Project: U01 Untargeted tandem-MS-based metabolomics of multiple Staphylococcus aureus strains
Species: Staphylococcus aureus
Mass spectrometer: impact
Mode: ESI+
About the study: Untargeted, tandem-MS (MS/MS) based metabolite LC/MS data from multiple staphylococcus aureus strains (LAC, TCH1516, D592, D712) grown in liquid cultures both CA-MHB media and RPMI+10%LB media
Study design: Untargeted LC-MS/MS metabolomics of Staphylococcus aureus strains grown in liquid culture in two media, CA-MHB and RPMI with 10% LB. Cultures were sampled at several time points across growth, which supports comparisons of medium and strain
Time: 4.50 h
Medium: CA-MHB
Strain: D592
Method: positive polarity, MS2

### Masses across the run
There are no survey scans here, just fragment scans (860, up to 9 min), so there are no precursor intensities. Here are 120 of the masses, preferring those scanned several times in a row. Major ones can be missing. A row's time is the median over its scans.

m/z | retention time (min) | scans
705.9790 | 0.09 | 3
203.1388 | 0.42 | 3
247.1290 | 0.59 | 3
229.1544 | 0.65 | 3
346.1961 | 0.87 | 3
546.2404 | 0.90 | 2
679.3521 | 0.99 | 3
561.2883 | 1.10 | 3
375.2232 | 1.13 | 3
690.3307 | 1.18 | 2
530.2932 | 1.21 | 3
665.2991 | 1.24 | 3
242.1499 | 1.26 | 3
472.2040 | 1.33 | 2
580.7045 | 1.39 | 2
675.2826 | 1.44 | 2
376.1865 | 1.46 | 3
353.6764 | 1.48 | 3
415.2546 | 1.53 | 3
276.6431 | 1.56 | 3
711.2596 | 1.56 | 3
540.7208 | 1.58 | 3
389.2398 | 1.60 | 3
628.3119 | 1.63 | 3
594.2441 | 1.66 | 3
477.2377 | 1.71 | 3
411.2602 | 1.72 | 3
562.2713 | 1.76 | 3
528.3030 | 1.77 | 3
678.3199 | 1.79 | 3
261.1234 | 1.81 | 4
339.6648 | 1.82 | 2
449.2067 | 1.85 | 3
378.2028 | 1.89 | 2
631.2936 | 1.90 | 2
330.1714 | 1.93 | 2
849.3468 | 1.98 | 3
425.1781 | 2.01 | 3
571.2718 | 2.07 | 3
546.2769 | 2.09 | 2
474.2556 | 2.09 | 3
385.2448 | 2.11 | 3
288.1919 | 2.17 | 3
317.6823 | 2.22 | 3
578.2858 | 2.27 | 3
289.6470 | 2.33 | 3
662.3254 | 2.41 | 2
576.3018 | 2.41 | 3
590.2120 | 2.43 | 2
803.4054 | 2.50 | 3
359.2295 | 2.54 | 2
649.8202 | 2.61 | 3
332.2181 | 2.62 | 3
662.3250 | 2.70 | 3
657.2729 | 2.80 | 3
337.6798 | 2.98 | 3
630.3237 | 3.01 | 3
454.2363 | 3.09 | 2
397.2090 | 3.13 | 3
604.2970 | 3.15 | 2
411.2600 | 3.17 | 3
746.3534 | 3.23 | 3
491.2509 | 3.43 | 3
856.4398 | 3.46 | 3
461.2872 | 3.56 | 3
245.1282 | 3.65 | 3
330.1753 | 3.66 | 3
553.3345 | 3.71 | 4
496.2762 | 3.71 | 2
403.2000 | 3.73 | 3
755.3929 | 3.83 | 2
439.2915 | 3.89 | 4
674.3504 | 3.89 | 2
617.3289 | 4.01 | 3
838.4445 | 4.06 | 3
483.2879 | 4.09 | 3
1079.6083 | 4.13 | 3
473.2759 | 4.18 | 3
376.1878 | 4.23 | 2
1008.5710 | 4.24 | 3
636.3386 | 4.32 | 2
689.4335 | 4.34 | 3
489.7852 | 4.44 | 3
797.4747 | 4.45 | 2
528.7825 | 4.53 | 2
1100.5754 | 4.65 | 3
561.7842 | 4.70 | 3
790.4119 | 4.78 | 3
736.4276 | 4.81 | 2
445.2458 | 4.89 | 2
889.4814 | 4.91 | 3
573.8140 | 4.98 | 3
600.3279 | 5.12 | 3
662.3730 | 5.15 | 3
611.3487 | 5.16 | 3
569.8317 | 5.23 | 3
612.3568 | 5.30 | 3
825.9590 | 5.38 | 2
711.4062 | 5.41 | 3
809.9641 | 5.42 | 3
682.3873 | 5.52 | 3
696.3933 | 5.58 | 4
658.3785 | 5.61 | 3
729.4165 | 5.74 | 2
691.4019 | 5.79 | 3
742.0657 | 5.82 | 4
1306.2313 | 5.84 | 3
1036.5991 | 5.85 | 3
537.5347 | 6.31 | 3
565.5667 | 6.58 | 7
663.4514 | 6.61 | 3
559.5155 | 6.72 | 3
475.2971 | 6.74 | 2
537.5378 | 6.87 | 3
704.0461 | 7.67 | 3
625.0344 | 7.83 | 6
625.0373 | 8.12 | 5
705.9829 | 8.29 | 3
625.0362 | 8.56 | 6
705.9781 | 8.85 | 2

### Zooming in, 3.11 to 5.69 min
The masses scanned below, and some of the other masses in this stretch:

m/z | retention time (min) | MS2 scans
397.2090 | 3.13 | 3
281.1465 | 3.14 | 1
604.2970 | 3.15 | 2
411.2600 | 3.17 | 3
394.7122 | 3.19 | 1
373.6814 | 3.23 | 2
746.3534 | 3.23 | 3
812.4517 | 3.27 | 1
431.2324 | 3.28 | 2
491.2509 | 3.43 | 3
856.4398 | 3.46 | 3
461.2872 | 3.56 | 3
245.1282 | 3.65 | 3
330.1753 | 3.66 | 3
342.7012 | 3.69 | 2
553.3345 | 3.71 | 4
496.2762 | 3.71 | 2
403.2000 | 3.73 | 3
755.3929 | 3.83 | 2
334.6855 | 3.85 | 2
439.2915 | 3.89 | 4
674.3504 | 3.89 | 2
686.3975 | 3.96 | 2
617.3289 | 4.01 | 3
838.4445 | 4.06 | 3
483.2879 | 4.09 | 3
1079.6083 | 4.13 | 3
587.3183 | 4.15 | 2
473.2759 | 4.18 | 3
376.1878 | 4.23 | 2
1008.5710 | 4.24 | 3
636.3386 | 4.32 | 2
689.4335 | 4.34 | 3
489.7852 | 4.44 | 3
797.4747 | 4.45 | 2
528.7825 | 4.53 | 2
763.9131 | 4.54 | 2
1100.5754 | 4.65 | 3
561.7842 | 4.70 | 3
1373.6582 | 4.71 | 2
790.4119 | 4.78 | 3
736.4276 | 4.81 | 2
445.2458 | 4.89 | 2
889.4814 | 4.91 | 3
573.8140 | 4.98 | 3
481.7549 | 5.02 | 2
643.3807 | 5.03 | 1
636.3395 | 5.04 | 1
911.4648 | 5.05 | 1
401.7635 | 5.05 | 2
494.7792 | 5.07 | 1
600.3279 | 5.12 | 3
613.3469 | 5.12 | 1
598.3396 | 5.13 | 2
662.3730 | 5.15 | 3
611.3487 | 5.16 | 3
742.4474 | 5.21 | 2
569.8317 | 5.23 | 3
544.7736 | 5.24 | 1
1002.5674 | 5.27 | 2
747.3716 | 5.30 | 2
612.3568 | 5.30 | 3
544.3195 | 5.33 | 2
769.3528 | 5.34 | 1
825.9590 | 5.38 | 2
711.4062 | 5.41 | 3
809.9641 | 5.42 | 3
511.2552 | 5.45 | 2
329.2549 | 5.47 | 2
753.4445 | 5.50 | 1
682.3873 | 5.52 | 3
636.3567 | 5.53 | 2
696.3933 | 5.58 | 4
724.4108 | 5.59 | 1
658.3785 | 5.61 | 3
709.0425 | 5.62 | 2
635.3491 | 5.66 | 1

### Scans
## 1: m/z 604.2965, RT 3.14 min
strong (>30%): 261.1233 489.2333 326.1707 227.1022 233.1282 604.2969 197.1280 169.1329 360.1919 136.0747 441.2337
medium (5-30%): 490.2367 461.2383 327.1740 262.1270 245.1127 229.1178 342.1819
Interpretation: Likely beta-casochemotide-1, CC(C)C(NC(=O)C1CCCN1C(=O)C(N)Cc1ccc(O)cc1)C(=O)NC(CCC(=O)O)C(=O)N1CCCC1C(=O)O or a close isomer (C29H41N5O9, [M+H]+).
Peaks:
  604.2969 = precursor
  342.1819 = C12H28N3O8+
  245.1127 = C10H17N2O5+
  233.1282 = C13H17N2O2+
  229.1178 = C10H17N2O4+
  227.1022 = C10H15N2O4+
  197.1280 = C10H17N2O2+
  169.1329 = C9H17N2O+
  136.0747 = C8H10NO+

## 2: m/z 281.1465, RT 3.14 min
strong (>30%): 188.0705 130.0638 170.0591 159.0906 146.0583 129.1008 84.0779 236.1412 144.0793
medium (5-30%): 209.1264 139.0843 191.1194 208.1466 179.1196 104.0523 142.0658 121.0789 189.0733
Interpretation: Not annotated.

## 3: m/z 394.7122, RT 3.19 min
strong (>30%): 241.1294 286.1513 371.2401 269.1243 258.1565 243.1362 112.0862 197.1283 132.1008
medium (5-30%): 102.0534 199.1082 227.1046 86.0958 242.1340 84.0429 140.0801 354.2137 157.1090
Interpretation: By mass alone: 102.0534 C4H8NO2+, 86.0958 C5H12N+.

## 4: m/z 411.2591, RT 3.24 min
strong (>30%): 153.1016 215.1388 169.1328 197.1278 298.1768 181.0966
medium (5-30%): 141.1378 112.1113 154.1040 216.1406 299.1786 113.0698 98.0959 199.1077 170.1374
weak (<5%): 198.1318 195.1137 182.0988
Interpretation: Likely formula C20H34N4O5 ([M+H]+, ion C20H35N4O5+).
Peaks:
  298.1768 = C19H24NO2+
  215.1388 = C10H19N2O3+ (loss of C10H16N2O2)
  199.1077 = C9H15N2O3+
  197.1278 = C10H17N2O2+
  181.0966 = C9H13N2O2+
  169.1328 = C9H17N2O+
  153.1016 = C8H13N2O+
  141.1378 = C8H17N2+
  113.0698 = C5H9N2O+
  112.1113 = C7H14N+
  98.0959 = C6H12N+

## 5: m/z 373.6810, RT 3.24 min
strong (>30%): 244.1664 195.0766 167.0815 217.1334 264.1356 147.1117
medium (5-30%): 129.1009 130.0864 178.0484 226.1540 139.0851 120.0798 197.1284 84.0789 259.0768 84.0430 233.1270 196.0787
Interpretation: By mass alone: 130.0864 C6H12NO2+, 120.0798 C8H10N+, 84.0789 C5H10N+.

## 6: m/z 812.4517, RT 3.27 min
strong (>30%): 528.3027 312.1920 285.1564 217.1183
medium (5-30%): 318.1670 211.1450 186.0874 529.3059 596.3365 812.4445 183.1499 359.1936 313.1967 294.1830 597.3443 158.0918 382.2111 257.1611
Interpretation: Likely formula C36H61N9O12 ([M+H]+, ion C36H62N9O12+).
Peaks:
  812.4445 = precursor
  294.1830 = C20H24NO+
  211.1450 = C16H19+
  158.0918 = C6H12N3O2+

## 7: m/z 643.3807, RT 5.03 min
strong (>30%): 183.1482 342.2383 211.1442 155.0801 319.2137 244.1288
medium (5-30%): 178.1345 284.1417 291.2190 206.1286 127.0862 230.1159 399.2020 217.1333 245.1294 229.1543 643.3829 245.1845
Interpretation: Likely formula C33H50N6O7 ([M+H]+, ion C33H51N6O7+).
Structure candidates for C33H50N6O7 [M+H]+, most likely first:
  CCC(C)C(NC(=O)C(NC(=O)C1CCCN1C(=O)C(Cc1ccccc1)NC(=O)C1CCCN1C(=O)CN)C(C)CC)C(=O)O 0.09
  CCC(C)C(NC(=O)C1CCCN1C(=O)C(Cc1ccccc1)NC(=O)C1CCCN1C(=O)CN)C(=O)NC(CC(C)C)C(=O)O 0.03
  something else 0.88
Peaks:
  643.3829 = precursor
  399.2020 = C21H27N4O4+
  319.2137 = C22H27N2+
  245.1845 = C12H25N2O3+
  245.1294 = C19H17+
  230.1159 = C14H16NO2+
  229.1543 = C11H21N2O3+
  217.1333 = C13H17N2O+
  211.1442 = C11H19N2O2+
  183.1482 = C10H19N2O+
  155.0801 = C7H11N2O2+
  127.0862 = C6H11N2O+

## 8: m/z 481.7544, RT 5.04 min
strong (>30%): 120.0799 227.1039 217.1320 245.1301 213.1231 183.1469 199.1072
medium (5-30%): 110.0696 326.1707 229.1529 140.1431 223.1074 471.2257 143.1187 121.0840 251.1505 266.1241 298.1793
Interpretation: By mass alone: 140.1431 C9H18N+, 120.0799 C8H10N+.

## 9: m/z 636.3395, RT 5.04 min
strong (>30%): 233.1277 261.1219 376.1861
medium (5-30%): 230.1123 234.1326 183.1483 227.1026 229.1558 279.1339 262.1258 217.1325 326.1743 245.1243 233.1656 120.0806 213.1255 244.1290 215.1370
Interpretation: Likely formula C34H45N5O7 ([M+H]+, ion C34H46N5O7+). A better scan would help confirm this.
Peaks:
  326.1743 = C20H24NO3+
  261.1219 = C14H17N2O3+
  233.1277 = C13H17N2O2+
  230.1123 = C9H16N3O4+
  227.1026 = C10H15N2O4+
  217.1325 = C13H17N2O+
  215.1370 = C10H19N2O3+
  213.1255 = C15H17O+
  183.1483 = C10H19N2O+
  120.0806 = C8H10N+

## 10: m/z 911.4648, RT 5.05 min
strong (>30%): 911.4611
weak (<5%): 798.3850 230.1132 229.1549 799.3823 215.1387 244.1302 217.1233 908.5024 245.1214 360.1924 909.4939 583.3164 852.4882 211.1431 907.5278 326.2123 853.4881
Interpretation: Likely formula C46H64N8O10 ([M+Na]+, ion C46H64N8NaO10+). This ion alone may not settle the call.

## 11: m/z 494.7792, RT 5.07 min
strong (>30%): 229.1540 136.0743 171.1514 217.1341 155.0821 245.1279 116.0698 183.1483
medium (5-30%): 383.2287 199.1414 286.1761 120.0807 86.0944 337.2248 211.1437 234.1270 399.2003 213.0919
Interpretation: By mass alone: 120.0807 C8H10N+, 116.0698 C5H10NO2+.

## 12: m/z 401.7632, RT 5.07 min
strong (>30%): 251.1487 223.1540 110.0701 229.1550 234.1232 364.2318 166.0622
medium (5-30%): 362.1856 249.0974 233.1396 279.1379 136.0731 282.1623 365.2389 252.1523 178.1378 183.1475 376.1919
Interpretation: Unknown.

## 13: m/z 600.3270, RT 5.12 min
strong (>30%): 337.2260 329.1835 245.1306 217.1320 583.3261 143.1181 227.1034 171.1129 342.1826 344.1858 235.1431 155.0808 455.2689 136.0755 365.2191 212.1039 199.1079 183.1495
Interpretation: By mass alone: 143.1181 C7H15N2O+.

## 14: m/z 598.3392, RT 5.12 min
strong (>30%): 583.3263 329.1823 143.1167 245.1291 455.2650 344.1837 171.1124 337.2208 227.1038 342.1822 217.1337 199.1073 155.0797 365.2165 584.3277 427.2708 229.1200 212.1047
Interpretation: Unknown.

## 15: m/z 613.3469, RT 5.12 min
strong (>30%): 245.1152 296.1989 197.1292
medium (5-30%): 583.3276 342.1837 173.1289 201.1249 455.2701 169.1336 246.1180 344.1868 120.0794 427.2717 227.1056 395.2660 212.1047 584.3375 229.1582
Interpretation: Ion formula probably C29H49N4O10+.
Peaks:
  583.3276 = C28H47N4O9+ (loss of CH2O)
  427.2717 = C17H39N4O8+ (loss of C12H10O2)
  344.1868 = C13H30NO9+
  342.1837 = C12H28N3O8+
  296.1989 = C20H26NO+
  245.1152 = C15H17O3+
  229.1582 = C16H21O+
  227.1056 = C15H15O2+
  212.1047 = C14H14NO+
  201.1249 = C14H17O+
  169.1336 = C9H17N2O+
  120.0794 = C8H10N+

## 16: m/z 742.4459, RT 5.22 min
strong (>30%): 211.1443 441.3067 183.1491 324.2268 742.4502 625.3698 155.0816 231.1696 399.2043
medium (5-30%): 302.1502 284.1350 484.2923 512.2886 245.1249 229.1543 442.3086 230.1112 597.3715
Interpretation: [M+H]+ of C38H59N7O8; a weak lead is CCC(C)C(NC(=O)C(NC(=O)C1CCCN1C(=O)C(Cc1ccccc1)NC(=O)C1CCCN1C(=O)CN)C(C)CC)C(=O)NC(C(=O)O)C(C)C or something close to it.
Structure candidates for C38H59N7O8 [M+H]+, most likely first:
  CCC(C)C(NC(=O)C(NC(=O)C1CCCN1C(=O)C(Cc1ccccc1)NC(=O)C1CCCN1C(=O)CN)C(C)CC)C(=O)NC(C(=O)O)C(C)C 0.23
  CCC(C)C(NC(=O)C1CCCN1C(=O)C(Cc1ccccc1)NC(=O)C1CCCN1C(=O)CN)C(=O)NC(CC(C)C)C(=O)NC(C(=O)O)C(C)C 0.16
  something else 0.61
Peaks:
  742.4502 = precursor
  512.2886 = C25H42N3O8+
  324.2268 = C17H30N3O3+
  231.1696 = C11H23N2O3+
  229.1543 = C11H21N2O3+
  211.1443 = C11H19N2O2+
  183.1491 = C10H19N2O+
  155.0816 = C7H11N2O2+

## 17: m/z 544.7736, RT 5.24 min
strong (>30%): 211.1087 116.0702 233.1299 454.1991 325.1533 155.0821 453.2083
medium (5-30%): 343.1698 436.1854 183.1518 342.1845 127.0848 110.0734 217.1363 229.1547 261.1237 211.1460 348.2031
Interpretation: By mass alone: 116.0702 C5H10NO2+.

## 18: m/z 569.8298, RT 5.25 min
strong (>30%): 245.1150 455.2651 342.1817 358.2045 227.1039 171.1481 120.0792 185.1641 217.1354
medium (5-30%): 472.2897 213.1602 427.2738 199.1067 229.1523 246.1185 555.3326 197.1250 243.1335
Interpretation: No annotation.

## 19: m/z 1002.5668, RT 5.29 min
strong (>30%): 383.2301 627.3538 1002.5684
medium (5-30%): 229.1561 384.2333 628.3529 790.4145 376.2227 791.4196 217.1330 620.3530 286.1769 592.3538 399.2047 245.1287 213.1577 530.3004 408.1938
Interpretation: Likely formula C52H75N9O11 ([M+H]+, ion C52H76N9O11+).
Peaks:
  1002.5684 = precursor
  229.1561 = C16H21O+
  217.1330 = C13H17N2O+
  213.1577 = C11H21N2O2+

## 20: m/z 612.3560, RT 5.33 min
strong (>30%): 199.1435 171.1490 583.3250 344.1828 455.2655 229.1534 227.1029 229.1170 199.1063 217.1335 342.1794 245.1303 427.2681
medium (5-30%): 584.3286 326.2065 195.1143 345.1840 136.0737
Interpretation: By mass alone: 171.1490 C9H19N2O+.

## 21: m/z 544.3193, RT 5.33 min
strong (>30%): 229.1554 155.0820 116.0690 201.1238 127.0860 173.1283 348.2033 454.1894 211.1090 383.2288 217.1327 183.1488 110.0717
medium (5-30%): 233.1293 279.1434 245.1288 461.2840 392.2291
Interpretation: By mass alone: 116.0690 C5H10NO2+.

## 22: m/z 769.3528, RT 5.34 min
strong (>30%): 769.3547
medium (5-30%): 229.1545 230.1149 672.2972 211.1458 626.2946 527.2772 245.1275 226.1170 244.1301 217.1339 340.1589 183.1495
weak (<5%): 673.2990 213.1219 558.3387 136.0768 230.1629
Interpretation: Likely formula C39H50N6O9 ([M+Na]+, ion C39H50N6NaO9+). Class: Polypeptides. This ion alone may not settle the call.
Peaks:
  769.3547 = precursor
  217.1339 = C13H17N2O+
  183.1495 = C10H19N2O+

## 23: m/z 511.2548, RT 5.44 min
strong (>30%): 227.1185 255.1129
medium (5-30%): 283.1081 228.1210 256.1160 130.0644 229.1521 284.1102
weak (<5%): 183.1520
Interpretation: Likely formula C27H34N4O6 ([M+H]+, ion C27H35N4O6+).

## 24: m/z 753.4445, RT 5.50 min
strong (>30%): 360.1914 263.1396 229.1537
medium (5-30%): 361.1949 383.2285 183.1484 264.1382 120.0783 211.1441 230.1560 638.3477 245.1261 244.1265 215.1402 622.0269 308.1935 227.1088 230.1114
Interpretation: Ion formula probably C35H61N8O10+. This spectrum alone may not be enough to confirm it.
Peaks:
  308.1935 = C16H26N3O3+
  244.1265 = C10H18N3O4+
  229.1537 = C11H21N2O3+
  211.1441 = C11H19N2O2+
  183.1484 = C10H19N2O+

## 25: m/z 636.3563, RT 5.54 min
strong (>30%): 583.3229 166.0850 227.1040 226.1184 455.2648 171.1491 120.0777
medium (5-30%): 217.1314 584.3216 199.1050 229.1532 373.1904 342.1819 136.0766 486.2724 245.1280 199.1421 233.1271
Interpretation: By mass alone: 171.1491 C9H19N2O+.

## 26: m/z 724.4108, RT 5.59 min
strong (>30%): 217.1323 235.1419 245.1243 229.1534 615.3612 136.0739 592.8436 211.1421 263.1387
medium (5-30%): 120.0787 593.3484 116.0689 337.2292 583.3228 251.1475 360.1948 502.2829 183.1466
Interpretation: By mass alone: 116.0689 C5H10NO2+.

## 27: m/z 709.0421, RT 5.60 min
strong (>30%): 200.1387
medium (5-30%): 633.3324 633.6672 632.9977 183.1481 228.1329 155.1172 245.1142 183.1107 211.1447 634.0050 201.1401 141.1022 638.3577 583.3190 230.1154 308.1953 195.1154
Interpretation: Neutral losses: C2H5NO2 to 634.0050. By mass alone: 141.1022 C7H13N2O+.

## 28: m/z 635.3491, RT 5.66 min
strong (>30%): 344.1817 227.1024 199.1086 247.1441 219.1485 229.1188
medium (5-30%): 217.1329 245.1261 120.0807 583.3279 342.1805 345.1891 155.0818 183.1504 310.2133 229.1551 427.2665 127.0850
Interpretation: By mass alone: 120.0807 C8H10N+.

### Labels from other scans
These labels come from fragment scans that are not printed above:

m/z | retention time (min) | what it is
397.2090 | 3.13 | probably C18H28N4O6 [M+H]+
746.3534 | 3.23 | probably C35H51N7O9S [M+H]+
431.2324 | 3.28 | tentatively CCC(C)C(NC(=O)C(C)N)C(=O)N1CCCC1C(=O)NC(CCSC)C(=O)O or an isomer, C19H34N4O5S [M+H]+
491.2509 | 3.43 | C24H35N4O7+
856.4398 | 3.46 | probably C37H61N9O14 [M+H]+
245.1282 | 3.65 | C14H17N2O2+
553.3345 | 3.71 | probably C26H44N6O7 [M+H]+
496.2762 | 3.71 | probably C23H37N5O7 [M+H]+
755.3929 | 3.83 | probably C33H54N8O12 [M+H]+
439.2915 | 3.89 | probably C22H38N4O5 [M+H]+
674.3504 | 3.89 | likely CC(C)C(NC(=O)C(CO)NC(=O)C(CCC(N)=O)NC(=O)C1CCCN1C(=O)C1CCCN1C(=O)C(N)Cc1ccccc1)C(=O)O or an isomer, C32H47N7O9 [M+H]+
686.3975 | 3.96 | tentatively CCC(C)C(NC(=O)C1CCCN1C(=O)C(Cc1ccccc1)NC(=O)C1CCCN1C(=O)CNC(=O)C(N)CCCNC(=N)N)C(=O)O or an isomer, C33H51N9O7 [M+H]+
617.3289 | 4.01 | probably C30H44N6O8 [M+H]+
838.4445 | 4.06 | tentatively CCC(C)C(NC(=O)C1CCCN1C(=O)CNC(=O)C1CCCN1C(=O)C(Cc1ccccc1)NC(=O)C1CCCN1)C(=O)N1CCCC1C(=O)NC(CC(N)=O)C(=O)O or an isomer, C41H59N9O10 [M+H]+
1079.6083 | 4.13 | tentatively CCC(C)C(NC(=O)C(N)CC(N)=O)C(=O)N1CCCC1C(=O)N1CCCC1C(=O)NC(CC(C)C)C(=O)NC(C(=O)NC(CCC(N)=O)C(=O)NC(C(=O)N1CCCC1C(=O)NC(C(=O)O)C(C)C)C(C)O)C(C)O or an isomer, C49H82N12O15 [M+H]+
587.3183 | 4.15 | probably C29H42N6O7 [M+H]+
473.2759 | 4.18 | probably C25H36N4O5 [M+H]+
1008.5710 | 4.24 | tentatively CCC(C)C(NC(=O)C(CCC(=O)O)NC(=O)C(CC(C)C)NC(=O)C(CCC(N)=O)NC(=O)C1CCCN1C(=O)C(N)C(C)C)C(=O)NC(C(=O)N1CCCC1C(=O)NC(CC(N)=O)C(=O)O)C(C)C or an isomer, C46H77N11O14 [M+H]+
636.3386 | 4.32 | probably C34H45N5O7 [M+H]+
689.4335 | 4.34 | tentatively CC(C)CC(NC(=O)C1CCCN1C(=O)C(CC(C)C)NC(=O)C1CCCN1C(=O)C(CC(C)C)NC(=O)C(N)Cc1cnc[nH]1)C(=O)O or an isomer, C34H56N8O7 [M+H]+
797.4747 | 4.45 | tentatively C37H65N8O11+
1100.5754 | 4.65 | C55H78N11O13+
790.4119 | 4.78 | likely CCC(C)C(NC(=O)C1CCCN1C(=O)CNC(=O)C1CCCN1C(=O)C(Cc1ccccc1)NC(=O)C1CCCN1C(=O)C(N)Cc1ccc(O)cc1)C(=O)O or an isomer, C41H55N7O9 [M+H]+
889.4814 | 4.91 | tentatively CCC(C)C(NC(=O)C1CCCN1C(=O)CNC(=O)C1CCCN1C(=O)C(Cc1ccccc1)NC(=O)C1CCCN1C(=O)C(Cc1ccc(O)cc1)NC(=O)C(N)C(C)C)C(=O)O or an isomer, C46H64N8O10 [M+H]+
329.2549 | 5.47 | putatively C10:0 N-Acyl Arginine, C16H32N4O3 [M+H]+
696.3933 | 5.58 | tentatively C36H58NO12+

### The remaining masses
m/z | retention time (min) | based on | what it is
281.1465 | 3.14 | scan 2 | no label
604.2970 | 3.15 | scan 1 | likely beta-casochemotide-1 or an isomer, C29H41N5O9 [M+H]+
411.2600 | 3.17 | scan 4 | probably C20H34N4O5 [M+H]+
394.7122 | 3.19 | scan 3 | no label
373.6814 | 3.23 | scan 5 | no label
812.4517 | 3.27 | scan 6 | probably C36H61N9O12 [M+H]+
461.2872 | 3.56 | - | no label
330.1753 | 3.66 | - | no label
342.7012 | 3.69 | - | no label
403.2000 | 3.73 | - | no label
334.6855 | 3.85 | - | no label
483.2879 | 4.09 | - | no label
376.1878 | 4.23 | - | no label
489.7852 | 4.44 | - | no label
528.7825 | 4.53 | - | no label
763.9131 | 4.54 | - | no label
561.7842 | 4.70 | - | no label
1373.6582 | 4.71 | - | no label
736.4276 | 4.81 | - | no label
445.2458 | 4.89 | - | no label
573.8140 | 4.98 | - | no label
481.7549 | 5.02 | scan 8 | no label
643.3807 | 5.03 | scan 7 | probably C33H50N6O7 [M+H]+
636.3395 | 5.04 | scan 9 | probably C34H45N5O7 [M+H]+
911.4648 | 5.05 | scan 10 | probably C46H64N8O10 [M+Na]+
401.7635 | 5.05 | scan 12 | no label
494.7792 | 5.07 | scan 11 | no label
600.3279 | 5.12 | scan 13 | no label
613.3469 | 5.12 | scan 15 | tentatively C29H49N4O10+
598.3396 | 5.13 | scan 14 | no label
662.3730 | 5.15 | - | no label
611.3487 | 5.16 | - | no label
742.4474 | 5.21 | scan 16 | tentatively CCC(C)C(NC(=O)C(NC(=O)C1CCCN1C(=O)C(Cc1ccccc1)NC(=O)C1CCCN1C(=O)CN)C(C)CC)C(=O)NC(C(=O)O)C(C)C or an isomer, C38H59N7O8 [M+H]+
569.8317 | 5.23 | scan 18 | no label
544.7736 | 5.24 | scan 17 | no label
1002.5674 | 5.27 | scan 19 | probably C52H75N9O11 [M+H]+
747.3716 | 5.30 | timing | probably [M+H]+ of the molecule that gives 769.3528 (C39H50N6O9)
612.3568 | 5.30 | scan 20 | no label
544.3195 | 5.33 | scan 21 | no label
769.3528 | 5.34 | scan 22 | probably C39H50N6O9 [M+Na]+
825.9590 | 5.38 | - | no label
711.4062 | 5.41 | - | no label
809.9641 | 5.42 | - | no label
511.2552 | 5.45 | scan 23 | probably C27H34N4O6 [M+H]+
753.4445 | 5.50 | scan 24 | tentatively C35H61N8O10+
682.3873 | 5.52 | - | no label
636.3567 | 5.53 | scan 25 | no label
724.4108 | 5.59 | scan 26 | no label
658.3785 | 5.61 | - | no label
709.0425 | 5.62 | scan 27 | no label
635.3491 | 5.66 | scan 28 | no label

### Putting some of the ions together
- At 5.34 min, 2 masses probably come from one molecule, C39H50N6O9: 769.3528 [M+Na]+ and 747.3716 [M+H]+.